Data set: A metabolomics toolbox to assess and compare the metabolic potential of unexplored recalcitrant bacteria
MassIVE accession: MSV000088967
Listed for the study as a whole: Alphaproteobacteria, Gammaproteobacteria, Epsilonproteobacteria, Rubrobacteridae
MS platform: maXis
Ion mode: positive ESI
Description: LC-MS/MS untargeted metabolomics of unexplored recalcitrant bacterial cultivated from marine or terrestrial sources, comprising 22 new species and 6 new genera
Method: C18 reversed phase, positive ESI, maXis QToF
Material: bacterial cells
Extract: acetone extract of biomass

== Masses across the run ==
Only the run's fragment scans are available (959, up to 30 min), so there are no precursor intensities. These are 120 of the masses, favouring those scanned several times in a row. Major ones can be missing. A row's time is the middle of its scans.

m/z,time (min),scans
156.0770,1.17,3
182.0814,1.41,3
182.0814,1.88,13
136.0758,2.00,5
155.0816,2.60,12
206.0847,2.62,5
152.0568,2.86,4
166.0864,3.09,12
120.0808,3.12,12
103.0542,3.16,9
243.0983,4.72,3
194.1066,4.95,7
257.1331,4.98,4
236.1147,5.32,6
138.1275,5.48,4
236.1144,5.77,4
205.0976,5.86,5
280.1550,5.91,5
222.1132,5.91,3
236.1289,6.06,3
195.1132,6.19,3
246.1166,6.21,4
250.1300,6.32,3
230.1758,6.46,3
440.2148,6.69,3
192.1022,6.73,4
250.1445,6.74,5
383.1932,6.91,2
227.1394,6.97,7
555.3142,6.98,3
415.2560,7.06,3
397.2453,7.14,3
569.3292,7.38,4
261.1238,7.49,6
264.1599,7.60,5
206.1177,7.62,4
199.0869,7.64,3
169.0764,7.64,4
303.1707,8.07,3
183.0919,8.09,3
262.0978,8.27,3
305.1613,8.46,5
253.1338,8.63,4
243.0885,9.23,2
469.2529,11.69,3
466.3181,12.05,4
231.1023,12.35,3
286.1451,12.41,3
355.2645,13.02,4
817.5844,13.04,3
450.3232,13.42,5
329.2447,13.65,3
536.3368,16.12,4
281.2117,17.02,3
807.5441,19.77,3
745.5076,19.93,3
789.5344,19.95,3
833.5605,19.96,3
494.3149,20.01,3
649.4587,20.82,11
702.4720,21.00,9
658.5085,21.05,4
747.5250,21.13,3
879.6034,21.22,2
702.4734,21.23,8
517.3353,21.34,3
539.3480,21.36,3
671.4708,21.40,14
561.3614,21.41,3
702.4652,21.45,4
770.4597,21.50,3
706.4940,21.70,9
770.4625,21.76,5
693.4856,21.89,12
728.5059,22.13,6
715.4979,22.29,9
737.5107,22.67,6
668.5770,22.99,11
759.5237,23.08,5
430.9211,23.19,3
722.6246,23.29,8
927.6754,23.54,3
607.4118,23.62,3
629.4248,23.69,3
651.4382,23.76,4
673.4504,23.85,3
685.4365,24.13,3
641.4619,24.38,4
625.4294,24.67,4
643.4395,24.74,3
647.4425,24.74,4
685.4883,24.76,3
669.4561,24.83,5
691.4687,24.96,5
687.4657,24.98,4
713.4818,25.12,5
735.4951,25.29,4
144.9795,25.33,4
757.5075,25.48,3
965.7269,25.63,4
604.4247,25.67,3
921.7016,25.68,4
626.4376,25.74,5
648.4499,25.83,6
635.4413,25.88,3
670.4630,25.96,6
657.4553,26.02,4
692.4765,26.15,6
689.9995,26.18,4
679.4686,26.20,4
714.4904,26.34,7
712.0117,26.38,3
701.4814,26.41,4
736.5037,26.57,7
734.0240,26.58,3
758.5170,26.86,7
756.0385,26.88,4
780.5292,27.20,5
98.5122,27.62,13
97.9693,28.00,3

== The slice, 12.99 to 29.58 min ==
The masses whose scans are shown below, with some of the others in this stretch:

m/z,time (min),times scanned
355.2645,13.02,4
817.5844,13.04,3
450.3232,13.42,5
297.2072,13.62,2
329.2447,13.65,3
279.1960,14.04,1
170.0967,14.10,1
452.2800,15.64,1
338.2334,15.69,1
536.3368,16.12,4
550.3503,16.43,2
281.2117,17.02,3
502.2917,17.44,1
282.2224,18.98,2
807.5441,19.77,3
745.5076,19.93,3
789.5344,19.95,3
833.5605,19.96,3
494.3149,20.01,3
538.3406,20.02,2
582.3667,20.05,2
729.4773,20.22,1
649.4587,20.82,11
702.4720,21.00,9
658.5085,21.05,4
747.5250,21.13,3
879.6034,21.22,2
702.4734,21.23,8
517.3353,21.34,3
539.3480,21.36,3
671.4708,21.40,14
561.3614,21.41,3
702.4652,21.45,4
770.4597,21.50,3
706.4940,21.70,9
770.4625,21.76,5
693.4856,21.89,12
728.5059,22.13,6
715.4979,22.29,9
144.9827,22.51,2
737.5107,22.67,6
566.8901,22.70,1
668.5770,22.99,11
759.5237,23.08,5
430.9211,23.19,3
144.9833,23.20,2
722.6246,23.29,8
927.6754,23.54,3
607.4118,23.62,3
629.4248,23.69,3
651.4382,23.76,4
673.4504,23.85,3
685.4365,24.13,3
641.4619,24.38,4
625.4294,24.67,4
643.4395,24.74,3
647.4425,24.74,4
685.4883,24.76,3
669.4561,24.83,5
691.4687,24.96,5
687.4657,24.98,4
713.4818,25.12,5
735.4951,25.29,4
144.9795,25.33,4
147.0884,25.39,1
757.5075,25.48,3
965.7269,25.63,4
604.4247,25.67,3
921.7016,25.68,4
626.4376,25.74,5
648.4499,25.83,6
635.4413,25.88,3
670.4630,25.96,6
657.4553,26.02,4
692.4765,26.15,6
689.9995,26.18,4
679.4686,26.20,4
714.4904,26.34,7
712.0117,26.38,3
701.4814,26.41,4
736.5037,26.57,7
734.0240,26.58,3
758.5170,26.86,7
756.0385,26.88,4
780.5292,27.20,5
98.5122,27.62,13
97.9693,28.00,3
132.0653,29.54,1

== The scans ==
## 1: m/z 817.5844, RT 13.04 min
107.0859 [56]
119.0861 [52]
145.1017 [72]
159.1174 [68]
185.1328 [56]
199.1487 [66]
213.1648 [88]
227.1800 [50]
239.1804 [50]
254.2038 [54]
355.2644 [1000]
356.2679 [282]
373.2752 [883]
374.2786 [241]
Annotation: Composition C48H81O10+; not identified further. Confidence 1.00.
Assigned peaks: 107.0859: C8H11+; 119.0861: C9H11+; 145.1017: C11H13+; 159.1174: C12H15+; 185.1328: C14H17+; 199.1487: C15H19+; 213.1648: C16H21+; 227.1800: C17H23+; 239.1804: C18H23+; 355.2644: C24H35O2+; 373.2752: C24H37O3+

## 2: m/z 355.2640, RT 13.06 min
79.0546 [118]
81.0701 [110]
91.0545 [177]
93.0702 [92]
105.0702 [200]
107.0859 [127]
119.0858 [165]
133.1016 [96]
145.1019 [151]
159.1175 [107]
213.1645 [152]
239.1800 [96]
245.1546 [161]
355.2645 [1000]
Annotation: Composition C24H35O2+; not identified further. Confidence 1.00.
Assigned peaks: 79.0546: C6H7+; 81.0701: C6H9+; 91.0545: C7H7+; 93.0702: C7H9+; 105.0702: C8H9+; 107.0859: C8H11+; 119.0858: C9H11+; 133.1016: C10H13+; 145.1019: C11H13+; 159.1175: C12H15+; 213.1645: C16H21+; 239.1800: C18H23+; 245.1546: C16H21O2+; 355.2645: C24H35O2+ (precursor)

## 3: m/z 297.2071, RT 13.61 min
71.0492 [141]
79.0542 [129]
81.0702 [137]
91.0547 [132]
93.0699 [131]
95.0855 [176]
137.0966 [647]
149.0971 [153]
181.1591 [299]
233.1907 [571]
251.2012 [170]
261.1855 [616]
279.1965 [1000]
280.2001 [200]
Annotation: Composition C17H29O4+; not identified further. Confidence 0.99.
Assigned peaks: 71.0492: C4H7O+; 79.0542: C6H7+; 81.0702: C6H9+; 91.0547: C7H7+; 93.0699: C7H9+; 95.0855: C7H11+; 137.0966: C9H13O+; 149.0971: C10H13O+; 181.1591: C12H21O+; 233.1907: C16H25O+; 251.2012: C16H27O2+; 261.1855: C17H25O2+; 279.1965: C17H27O3+

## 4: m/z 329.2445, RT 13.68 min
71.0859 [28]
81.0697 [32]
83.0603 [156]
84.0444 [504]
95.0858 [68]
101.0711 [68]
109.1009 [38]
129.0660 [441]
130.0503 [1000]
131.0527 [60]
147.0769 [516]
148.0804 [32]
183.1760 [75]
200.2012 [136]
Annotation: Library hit: CCCCCCCCCCCC(=O)NC(CCC(N)=O)C(=O)O; C17H32N2O4; [M+H]+. Branching and double-bond position are not determined by this spectrum.
Assigned peaks: 71.0859: C5H11+; 81.0697: C6H9+; 83.0603: C4H7N2+; 84.0444: C4H6NO+; 95.0858: C7H11+; 101.0711: C4H9N2O+; 109.1009: C8H13+; 129.0660: C5H9N2O2+; 130.0503: C5H8NO3+; 147.0769: C5H11N2O3+; 200.2012: C12H26NO+

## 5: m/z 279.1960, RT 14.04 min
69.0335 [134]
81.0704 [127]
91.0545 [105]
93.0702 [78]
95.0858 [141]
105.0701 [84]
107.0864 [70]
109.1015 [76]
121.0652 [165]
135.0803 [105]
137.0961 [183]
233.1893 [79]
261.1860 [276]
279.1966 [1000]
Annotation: Composition C17H27O3+; not identified further. Confidence 0.99.
Assigned peaks: 69.0335: C4H5O+; 81.0704: C6H9+; 91.0545: C7H7+; 93.0702: C7H9+; 95.0858: C7H11+; 105.0701: C8H9+; 107.0864: C8H11+; 109.1015: C8H13+; 121.0652: C8H9O+; 135.0803: C9H11O+; 137.0961: C9H13O+; 233.1893: C16H25O+; 261.1860: C17H25O2+; 279.1966: C17H27O3+ (precursor)

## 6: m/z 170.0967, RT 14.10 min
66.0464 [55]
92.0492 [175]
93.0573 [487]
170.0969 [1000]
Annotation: Composition C12H12N+; not identified further. Confidence 1.00.
Assigned peaks: 92.0492: C6H6N+; 93.0573: C6H7N+•; 170.0969: C12H12N+ (precursor)

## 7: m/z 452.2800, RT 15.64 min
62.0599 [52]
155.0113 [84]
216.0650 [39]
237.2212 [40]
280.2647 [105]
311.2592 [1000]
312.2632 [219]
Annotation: Level 3: LPE 16:1 | C21H42NO7P | [M+H]+. Double-bond position and branching are not determined.
Assigned peaks: 62.0599: C2H8NO+; 155.0113: C3H8O5P+; 237.2212: C16H29O+; 280.2647: C18H34NO+; 311.2592: C19H35O3+

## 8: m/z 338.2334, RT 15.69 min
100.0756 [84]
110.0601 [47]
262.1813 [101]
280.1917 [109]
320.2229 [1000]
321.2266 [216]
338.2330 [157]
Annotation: Composition C19H32NO4+; not identified further. Confidence 0.95.
Assigned peaks: 100.0756: C5H10NO+; 110.0601: C6H8NO+; 262.1813: C16H24NO2+; 280.1917: C16H26NO3+; 320.2229: C19H30NO3+; 338.2330: C19H32NO4+ (precursor)

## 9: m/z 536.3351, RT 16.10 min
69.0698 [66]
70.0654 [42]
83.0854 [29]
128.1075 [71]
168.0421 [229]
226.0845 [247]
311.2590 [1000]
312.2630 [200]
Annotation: Tentatively CCCCCCC=CCCCCCCCC(=O)OCC(O)COP(=O)(O)OCCNC(=O)CCCC or a related isomer (C26H50NO8P, [M+H]+). Confidence 0.68. Likely class: Glycerophospholipids.
Assigned peaks: 69.0698: C5H9+; 70.0654: C4H8N+; 128.1075: C7H14NO+; 168.0421: C4H11NO4P+; 226.0845: C7H17NO5P+; 311.2590: C19H35O3+

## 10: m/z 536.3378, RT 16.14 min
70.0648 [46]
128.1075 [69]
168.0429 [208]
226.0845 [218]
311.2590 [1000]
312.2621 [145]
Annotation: Tentatively CCCCCCC=CCCCCCCCC(=O)OCC(O)COP(=O)(O)OCCNC(=O)CCCC or a related isomer (C26H50NO8P, [M+H]+). Confidence 0.68.
Assigned peaks: 70.0648: C4H8N+; 128.1075: C7H14NO+; 168.0429: C4H11NO4P+; 226.0845: C7H17NO5P+; 311.2590: C19H35O3+

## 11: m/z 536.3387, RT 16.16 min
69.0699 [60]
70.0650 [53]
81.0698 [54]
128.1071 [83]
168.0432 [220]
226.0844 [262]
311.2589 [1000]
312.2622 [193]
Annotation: Tentatively CCCCCCC=CCCCCCCCC(=O)OCC(O)COP(=O)(O)OCCNC(=O)CCCC or a related isomer (C26H50NO8P, [M+H]+). Confidence 0.68.
Assigned peaks: 69.0699: C5H9+; 70.0650: C4H8N+; 81.0698: C6H9+; 128.1071: C7H14NO+; 168.0432: C4H11NO4P+; 226.0844: C7H17NO5P+; 311.2589: C19H35O3+

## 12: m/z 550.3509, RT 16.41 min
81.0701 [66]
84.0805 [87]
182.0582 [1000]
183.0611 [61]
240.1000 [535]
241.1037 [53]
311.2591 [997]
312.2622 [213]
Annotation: Ion formula probably C27H53NO8P+. Confidence 0.54.
Structure candidates for C27H52NO8P [M+H]+, most likely first: CCCCCCC=CCCCCCCCC(=O)OCC(O)COP(=O)(O)OCCNC(=O)CCCCC (10%); not listed (90%)
Assigned peaks: 81.0701: C6H9+; 84.0805: C5H10N+; 182.0582: C5H13NO4P+; 240.1000: C8H19NO5P+; 311.2591: C19H35O3+

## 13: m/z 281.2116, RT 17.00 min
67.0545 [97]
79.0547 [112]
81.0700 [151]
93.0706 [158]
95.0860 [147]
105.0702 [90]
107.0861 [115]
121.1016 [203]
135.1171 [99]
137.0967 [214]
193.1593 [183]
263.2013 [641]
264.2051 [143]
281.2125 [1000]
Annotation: Tentatively 3-Methyl-5-propyl-2-furannonanoic acid, CCCc1cc(C)c(CCCCCCCCC(=O)O)o1 or a related isomer (C17H28O3, [M+H]+). Confidence 0.50.
Structure candidates for C17H28O3 [M+H]+, most likely first: 3-Methyl-5-propyl-2-furannonanoic acid, CCCc1cc(C)c(CCCCCCCCC(=O)O)o1 (40%); CCCc1oc(CCCCCCCC(=O)O)c(C)c1C (3%); 9-(4-methyl-5-propylfuran-2-yl)nonanoic acid, CCCc1oc(CCCCCCCCC(=O)O)cc1C (3%); not listed (54%)
Assigned peaks: 67.0545: C5H7+; 79.0547: C6H7+; 81.0700: C6H9+; 93.0706: C7H9+; 95.0860: C7H11+; 105.0702: C8H9+; 107.0861: C8H11+; 121.1016: C9H13+; 135.1171: C10H15+; 137.0967: C9H13O+; 193.1593: C13H21O+; 263.2013: C17H27O2+; 281.2125: C17H29O3+ (precursor)

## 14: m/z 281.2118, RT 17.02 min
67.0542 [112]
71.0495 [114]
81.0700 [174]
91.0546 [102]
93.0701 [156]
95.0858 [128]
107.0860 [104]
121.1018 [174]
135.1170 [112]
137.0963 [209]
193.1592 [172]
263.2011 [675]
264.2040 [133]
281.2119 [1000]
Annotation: Tentatively 3-Methyl-5-propyl-2-furannonanoic acid, CCCc1cc(C)c(CCCCCCCCC(=O)O)o1 or a related isomer (C17H28O3, [M+H]+). Confidence 0.50.
Structure candidates for C17H28O3 [M+H]+, most likely first: 3-Methyl-5-propyl-2-furannonanoic acid, CCCc1cc(C)c(CCCCCCCCC(=O)O)o1 (40%); CCCc1oc(CCCCCCCC(=O)O)c(C)c1C (3%); 9-(4-methyl-5-propylfuran-2-yl)nonanoic acid, CCCc1oc(CCCCCCCCC(=O)O)cc1C (3%); not listed (54%)
Assigned peaks: 67.0542: C5H7+; 71.0495: C4H7O+; 81.0700: C6H9+; 91.0546: C7H7+; 93.0701: C7H9+; 95.0858: C7H11+; 107.0860: C8H11+; 121.1018: C9H13+; 135.1170: C10H15+; 137.0963: C9H13O+; 193.1592: C13H21O+; 263.2011: C17H27O2+; 281.2119: C17H29O3+ (precursor)

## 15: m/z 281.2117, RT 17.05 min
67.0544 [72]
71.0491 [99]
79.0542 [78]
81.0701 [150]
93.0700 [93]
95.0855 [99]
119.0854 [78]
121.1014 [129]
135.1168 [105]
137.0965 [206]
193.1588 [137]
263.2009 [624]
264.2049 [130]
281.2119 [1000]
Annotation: Tentatively 3-Methyl-5-propyl-2-furannonanoic acid, CCCc1cc(C)c(CCCCCCCCC(=O)O)o1 or a related isomer (C17H28O3, [M+H]+). Confidence 0.50.
Structure candidates for C17H28O3 [M+H]+, most likely first: 3-Methyl-5-propyl-2-furannonanoic acid, CCCc1cc(C)c(CCCCCCCCC(=O)O)o1 (40%); CCCc1oc(CCCCCCCC(=O)O)c(C)c1C (3%); 9-(4-methyl-5-propylfuran-2-yl)nonanoic acid, CCCc1oc(CCCCCCCCC(=O)O)cc1C (3%); not listed (54%)
Assigned peaks: 67.0544: C5H7+; 71.0491: C4H7O+; 79.0542: C6H7+; 81.0701: C6H9+; 93.0700: C7H9+; 95.0855: C7H11+; 119.0854: C9H11+; 121.1014: C9H13+; 135.1168: C10H15+; 137.0965: C9H13O+; 193.1588: C13H21O+; 263.2009: C17H27O2+; 281.2119: C17H29O3+ (precursor)

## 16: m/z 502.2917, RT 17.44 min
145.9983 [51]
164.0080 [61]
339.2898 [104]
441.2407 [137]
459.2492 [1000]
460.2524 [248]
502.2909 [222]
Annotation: C23H46NO7P, seen as [M+Na]+: LPE 18:1. The chain is known only by its carbons and double bonds.
Assigned peaks: 145.9983: C2H6NNaO3P+; 164.0080: C2H8NNaO4P+; 339.2898: C21H39O3+; 441.2407: C21H39NaO6P+; 459.2492: C21H41NaO7P+; 502.2909: C23H46NNaO7P+ (precursor)

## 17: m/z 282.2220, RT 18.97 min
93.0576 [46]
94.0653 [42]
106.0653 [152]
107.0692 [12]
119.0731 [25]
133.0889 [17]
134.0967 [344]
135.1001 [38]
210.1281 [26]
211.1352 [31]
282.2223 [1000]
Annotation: [M+H]+ of C20H27N; best candidate, uncertain: N-phenyl-4-(2,4,4-trimethylpentan-2-yl)aniline, CC(C)(C)CC(C)(C)c1ccc(Nc2ccccc2)cc1. Confidence 0.55. Likely class: Benzene and substituted derivatives.
Structure candidates for C20H27N [M+H]+, most likely first: N-phenyl-4-(2,4,4-trimethylpentan-2-yl)aniline, CC(C)(C)CC(C)(C)c1ccc(Nc2ccccc2)cc1 (55%); DBDPA, CC(C)(C)c1ccc(Nc2ccc(C(C)(C)C)cc2)cc1 (10%); 4-(2-methylheptan-2-yl)-N-phenylaniline, CCCCCC(C)(C)c1ccc(Nc2ccccc2)cc1 (6%); not listed (29%)
Assigned peaks: 93.0576: C6H7N+•; 94.0653: C6H8N+; 106.0653: C7H8N+; 134.0967: C9H12N+; 210.1281: C15H16N+; 282.2223: C20H28N+ (precursor)

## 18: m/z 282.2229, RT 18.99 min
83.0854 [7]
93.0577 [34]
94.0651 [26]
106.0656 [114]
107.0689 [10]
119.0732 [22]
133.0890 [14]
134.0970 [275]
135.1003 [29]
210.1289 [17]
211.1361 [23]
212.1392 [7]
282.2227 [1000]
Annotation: [M+H]+ of C20H27N; best candidate, uncertain: N-phenyl-4-(2,4,4-trimethylpentan-2-yl)aniline, CC(C)(C)CC(C)(C)c1ccc(Nc2ccccc2)cc1. Confidence 0.55.
Structure candidates for C20H27N [M+H]+, most likely first: N-phenyl-4-(2,4,4-trimethylpentan-2-yl)aniline, CC(C)(C)CC(C)(C)c1ccc(Nc2ccccc2)cc1 (55%); DBDPA, CC(C)(C)c1ccc(Nc2ccc(C(C)(C)C)cc2)cc1 (10%); 4-(2-methylheptan-2-yl)-N-phenylaniline, CCCCCC(C)(C)c1ccc(Nc2ccccc2)cc1 (6%); not listed (29%)
Assigned peaks: 93.0577: C6H7N+•; 94.0651: C6H8N+; 106.0656: C7H8N+; 134.0970: C9H12N+; 210.1289: C15H16N+; 282.2227: C20H28N+ (precursor)

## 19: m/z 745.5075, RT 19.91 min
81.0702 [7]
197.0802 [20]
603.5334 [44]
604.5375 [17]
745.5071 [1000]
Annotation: Likely formula C38H74O12 ([M+Na]+, ion C38H74NaO12+). Another ion of the same compound would help confirm this. Confidence 0.86.
Assigned peaks: 81.0702: C6H9+; 197.0802: C10H13O4+; 745.5071: C38H74NaO12+ (precursor)

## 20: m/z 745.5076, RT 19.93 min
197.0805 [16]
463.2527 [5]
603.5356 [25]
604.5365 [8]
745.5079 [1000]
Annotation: Likely formula C38H74O12 ([M+Na]+, ion C38H74NaO12+). Another ion of the same compound would help confirm this. Confidence 0.87.
Assigned peaks: 197.0805: C10H13O4+; 745.5079: C38H74NaO12+ (precursor)

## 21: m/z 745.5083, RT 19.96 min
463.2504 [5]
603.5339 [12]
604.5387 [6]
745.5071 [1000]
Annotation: Likely formula C38H74O12 ([M+Na]+, ion C38H74NaO12+). Another ion of the same compound would help confirm this. Confidence 0.88.
Assigned peaks: 463.2504: C20H40NaO10+; 745.5071: C38H74NaO12+ (precursor)

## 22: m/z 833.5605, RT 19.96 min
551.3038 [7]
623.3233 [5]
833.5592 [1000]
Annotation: Tentatively CCCCCCCCC=CCCCCCCCC(=O)OCCOCCOCCOCCOCCOCCOCCOCCOCCOCCOCCOCCO or a related isomer (C42H82O14, [M+Na]+). Another ion of the same compound would help confirm this. Confidence 0.57.
Assigned peaks: 551.3038: C24H48NaO12+; 623.3233: C27H52NaO14+; 833.5592: C42H82NaO14+ (precursor)

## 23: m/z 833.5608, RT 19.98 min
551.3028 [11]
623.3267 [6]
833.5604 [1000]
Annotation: Tentatively CCCCCCCCC=CCCCCCCCC(=O)OCCOCCOCCOCCOCCOCCOCCOCCOCCOCCOCCOCCO or a related isomer (C42H82O14, [M+Na]+). Another ion of the same compound would help confirm this. Confidence 0.56.
Assigned peaks: 551.3028: C24H48NaO12+; 623.3267: C27H52NaO14+; 833.5604: C42H82NaO14+ (precursor)

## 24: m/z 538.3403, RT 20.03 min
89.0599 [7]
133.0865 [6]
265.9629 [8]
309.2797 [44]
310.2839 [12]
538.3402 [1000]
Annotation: Low-mass fragments fit 133.0865 C6H13O3+, 89.0599 C4H9O2+. Often a marker: 89.0599 (polyethylene glycol unit); isomers are possible.

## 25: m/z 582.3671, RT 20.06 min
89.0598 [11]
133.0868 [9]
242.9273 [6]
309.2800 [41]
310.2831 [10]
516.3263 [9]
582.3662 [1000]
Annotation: Low-mass fragments fit 133.0868 C6H13O3+, 89.0598 C4H9O2+. Often a marker: 133.0868 (polyethylene glycol unit), 89.0598 (polyethylene glycol unit); isomers are possible.

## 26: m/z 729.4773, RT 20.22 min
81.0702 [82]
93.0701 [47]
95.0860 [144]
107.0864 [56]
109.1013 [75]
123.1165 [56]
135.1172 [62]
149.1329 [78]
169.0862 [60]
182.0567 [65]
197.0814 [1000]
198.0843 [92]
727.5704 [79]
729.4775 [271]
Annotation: Low-mass fragments fit 149.1329 C11H17+, 135.1172 C10H15+, 123.1165 C9H15+, 109.1013 C8H13+, 107.0864 C8H11+, 95.0860 C7H11+, 81.0702 C6H9+.

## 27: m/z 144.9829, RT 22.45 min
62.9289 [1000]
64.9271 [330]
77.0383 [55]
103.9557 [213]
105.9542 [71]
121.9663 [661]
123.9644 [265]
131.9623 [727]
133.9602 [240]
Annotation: Likely inorganic or metal-containing ion. Confidence 0.80.

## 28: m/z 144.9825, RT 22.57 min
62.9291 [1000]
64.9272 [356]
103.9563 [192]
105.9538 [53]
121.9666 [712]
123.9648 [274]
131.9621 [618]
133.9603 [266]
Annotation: Likely inorganic or metal-containing ion. Confidence 0.80.

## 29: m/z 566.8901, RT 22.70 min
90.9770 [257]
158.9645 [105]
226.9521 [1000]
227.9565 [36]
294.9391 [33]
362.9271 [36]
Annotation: Likely salt cluster ion. Confidence 0.80.

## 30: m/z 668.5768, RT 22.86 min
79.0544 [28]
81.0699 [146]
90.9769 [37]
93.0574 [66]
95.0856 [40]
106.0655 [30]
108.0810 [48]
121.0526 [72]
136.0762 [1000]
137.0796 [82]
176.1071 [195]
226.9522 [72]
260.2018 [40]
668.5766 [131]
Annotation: Ion formula probably C47H74NO+. Confidence 0.56.
Assigned peaks: 81.0699: C6H9+; 95.0856: C7H11+; 108.0810: C7H10N+; 136.0762: C8H10NO+; 176.1071: C11H14NO+; 668.5766: C47H74NO+ (precursor)

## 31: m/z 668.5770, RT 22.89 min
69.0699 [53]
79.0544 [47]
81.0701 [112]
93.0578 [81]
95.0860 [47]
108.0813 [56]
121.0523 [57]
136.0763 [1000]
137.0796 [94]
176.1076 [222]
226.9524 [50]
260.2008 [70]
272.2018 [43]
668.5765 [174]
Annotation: Ion formula probably C47H74NO+. Confidence 0.56.
Assigned peaks: 69.0699: C5H9+; 79.0544: C6H7+; 81.0701: C6H9+; 95.0860: C7H11+; 108.0813: C7H10N+; 136.0763: C8H10NO+; 176.1076: C11H14NO+; 260.2008: C17H26NO+; 272.2018: C18H26NO+; 668.5765: C47H74NO+ (precursor)

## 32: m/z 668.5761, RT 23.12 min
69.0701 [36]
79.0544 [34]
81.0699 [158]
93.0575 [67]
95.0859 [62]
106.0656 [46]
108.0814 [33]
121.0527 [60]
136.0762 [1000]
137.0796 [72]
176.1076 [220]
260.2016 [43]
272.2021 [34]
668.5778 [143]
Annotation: Ion formula probably C47H74NO+. Confidence 0.56.
Assigned peaks: 81.0699: C6H9+; 95.0859: C7H11+; 106.0656: C7H8N+; 136.0762: C8H10NO+; 176.1076: C11H14NO+; 260.2016: C17H26NO+; 668.5778: C47H74NO+ (precursor)

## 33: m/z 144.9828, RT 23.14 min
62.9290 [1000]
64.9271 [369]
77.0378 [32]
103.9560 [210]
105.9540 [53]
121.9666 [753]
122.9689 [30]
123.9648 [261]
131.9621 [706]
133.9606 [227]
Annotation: Likely inorganic or metal-containing ion. Confidence 0.80.

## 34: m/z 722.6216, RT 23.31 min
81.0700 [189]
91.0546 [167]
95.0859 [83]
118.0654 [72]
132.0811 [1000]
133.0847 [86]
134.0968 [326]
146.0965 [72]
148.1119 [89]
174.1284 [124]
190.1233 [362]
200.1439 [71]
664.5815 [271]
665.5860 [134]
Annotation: Low-mass fragments fit 174.1284 C12H16N+, 148.1119 C10H14N+, 146.0965 C10H12N+, 134.0968 C9H12N+, 132.0811 C9H10N+, 118.0654 C8H8N+, 95.0859 C7H11+, 91.0546 C7H7+, 81.0700 C6H9+. Often a marker: 91.0546 (benzyl or tropylium); isomers are possible.

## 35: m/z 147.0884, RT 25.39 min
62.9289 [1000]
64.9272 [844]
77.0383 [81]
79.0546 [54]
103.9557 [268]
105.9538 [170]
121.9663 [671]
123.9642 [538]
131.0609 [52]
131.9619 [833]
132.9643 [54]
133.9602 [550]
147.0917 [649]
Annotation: Likely inorganic or metal-containing ion. Confidence 0.80.

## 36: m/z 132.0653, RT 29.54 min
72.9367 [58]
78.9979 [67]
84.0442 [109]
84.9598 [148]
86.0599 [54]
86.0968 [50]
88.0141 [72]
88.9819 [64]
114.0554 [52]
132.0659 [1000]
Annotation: Likely formula C5H9NO3 ([M+H]+, ion C5H10NO3+).

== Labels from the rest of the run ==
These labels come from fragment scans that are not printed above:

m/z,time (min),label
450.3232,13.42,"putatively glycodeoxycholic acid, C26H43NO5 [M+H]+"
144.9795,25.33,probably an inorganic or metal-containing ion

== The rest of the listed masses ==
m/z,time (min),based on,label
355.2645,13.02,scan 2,C24H35O2+
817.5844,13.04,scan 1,C48H81O10+
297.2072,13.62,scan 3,C17H29O4+
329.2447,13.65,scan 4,"putatively CCCCCCCCCCCC(=O)NC(CCC(N)=O)C(=O)O or an isomer, C17H32N2O4 [M+H]+"
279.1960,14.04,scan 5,C17H27O3+
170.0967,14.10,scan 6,C12H12N+
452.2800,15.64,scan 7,"LPE 16:1, C21H42NO7P [M+H]+"
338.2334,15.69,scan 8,C19H32NO4+
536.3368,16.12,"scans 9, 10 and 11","tentatively CCCCCCC=CCCCCCCCC(=O)OCC(O)COP(=O)(O)OCCNC(=O)CCCC or an isomer, C26H50NO8P [M+H]+"
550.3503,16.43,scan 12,tentatively C27H53NO8P+
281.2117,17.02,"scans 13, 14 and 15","tentatively 3-Methyl-5-propyl-2-furannonanoic acid or an isomer, C17H28O3 [M+H]+"
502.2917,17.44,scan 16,"putatively LPE 18:1, C23H46NO7P [M+Na]+"
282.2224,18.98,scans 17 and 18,"tentatively N-phenyl-4-(2,4,4-trimethylpentan-2-yl)aniline, C20H27N [M+H]+, usually a lab contaminant"
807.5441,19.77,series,"likely a PEG-type polymer or detergent, one of a series 44.026 Da apart in neutral mass"
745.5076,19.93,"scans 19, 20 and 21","probably C38H74O12 [M+Na]+, in a PEG-type series, so probably a contaminant"
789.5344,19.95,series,"likely a PEG-type polymer or detergent, one of a series 44.026 Da apart in neutral mass"
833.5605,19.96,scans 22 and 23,"tentatively CCCCCCCCC=CCCCCCCCC(=O)OCCOCCOCCOCCOCCOCCOCCOCCOCCOCCOCCOCCO or an isomer, C42H82O14 [M+Na]+, usually a lab contaminant"
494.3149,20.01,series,"likely a PEG-type polymer or detergent, one of a series 44.026 Da apart in neutral mass"
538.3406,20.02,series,"likely a PEG-type polymer or detergent, one of a series 44.026 Da apart in neutral mass"
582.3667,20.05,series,"likely a PEG-type polymer or detergent, one of a series 44.026 Da apart in neutral mass"
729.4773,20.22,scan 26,no label
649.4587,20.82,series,"likely a PEG-type polymer or detergent, one of a series 44.026 Da apart in neutral mass"
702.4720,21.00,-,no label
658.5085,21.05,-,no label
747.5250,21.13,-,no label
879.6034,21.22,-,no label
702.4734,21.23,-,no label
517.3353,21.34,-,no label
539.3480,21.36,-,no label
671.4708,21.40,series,"likely a PEG-type polymer or detergent, one of a series 44.026 Da apart in neutral mass"
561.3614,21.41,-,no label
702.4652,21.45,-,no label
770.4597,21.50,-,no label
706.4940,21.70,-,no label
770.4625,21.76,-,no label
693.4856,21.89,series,"likely a PEG-type polymer or detergent, one of a series 44.026 Da apart in neutral mass"
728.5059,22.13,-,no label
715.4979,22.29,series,"likely a PEG-type polymer or detergent, one of a series 44.026 Da apart in neutral mass"
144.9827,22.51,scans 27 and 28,probably an inorganic or metal-containing ion
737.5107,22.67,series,"likely a PEG-type polymer or detergent, one of a series 44.026 Da apart in neutral mass"
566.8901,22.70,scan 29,probably a salt cluster ion
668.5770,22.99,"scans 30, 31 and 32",tentatively C47H74NO+
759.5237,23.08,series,"likely a PEG-type polymer or detergent, one of a series 44.026 Da apart in neutral mass"
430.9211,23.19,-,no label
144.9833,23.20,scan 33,probably an inorganic or metal-containing ion
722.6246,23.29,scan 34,no label
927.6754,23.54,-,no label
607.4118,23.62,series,"likely a PEG-type polymer or detergent, one of a series 44.026 Da apart in neutral mass"
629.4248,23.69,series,"likely a PEG-type polymer or detergent, one of a series 44.026 Da apart in neutral mass"
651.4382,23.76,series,"likely a PEG-type polymer or detergent, one of a series 44.026 Da apart in neutral mass"
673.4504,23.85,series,"likely a PEG-type polymer or detergent, one of a series 44.026 Da apart in neutral mass"
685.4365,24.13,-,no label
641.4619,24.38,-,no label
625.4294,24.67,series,"likely a PEG-type polymer or detergent, one of a series 44.026 Da apart in neutral mass"
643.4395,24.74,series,"likely a PEG-type polymer or detergent, one of a series 44.026 Da apart in neutral mass"
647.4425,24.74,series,"likely a PEG-type polymer or detergent, one of a series 44.026 Da apart in neutral mass"
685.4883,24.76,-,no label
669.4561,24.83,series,"likely a PEG-type polymer or detergent, one of a series 44.026 Da apart in neutral mass"
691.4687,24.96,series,"likely a PEG-type polymer or detergent, one of a series 44.026 Da apart in neutral mass"
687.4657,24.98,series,"likely a PEG-type polymer or detergent, one of a series 44.026 Da apart in neutral mass"
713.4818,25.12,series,"likely a PEG-type polymer or detergent, one of a series 44.026 Da apart in neutral mass"
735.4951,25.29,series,"likely a PEG-type polymer or detergent, one of a series 44.026 Da apart in neutral mass"
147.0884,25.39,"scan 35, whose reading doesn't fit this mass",no label
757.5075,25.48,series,"likely a PEG-type polymer or detergent, one of a series 44.026 Da apart in neutral mass"
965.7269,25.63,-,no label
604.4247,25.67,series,"likely a PEG-type polymer or detergent, one of a series 44.026 Da apart in neutral mass"
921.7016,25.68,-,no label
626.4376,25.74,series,"likely a PEG-type polymer or detergent, one of a series 44.026 Da apart in neutral mass"
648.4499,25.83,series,"likely a PEG-type polymer or detergent, one of a series 44.026 Da apart in neutral mass"
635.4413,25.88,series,"likely a PEG-type polymer or detergent, one of a series 44.026 Da apart in neutral mass"
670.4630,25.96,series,"likely a PEG-type polymer or detergent, one of a series 44.026 Da apart in neutral mass"
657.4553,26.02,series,"likely a PEG-type polymer or detergent, one of a series 44.026 Da apart in neutral mass"
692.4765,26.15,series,"likely a PEG-type polymer or detergent, one of a series 44.026 Da apart in neutral mass"
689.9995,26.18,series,"likely a PEG-type polymer or detergent, one of a series 44.026 Da apart in neutral mass"
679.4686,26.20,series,"likely a PEG-type polymer or detergent, one of a series 44.026 Da apart in neutral mass"
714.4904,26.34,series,"likely a PEG-type polymer or detergent, one of a series 44.026 Da apart in neutral mass"
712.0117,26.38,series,"likely a PEG-type polymer or detergent, one of a series 44.026 Da apart in neutral mass"
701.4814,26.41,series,"likely a PEG-type polymer or detergent, one of a series 44.026 Da apart in neutral mass"
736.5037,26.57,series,"likely a PEG-type polymer or detergent, one of a series 44.026 Da apart in neutral mass"
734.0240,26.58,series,"likely a PEG-type polymer or detergent, one of a series 44.026 Da apart in neutral mass"
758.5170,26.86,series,"likely a PEG-type polymer or detergent, one of a series 44.026 Da apart in neutral mass"
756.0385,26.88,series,"likely a PEG-type polymer or detergent, one of a series 44.026 Da apart in neutral mass"
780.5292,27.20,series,"likely a PEG-type polymer or detergent, one of a series 44.026 Da apart in neutral mass"
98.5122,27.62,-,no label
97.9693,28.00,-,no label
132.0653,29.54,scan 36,probably C5H9NO3 [M+H]+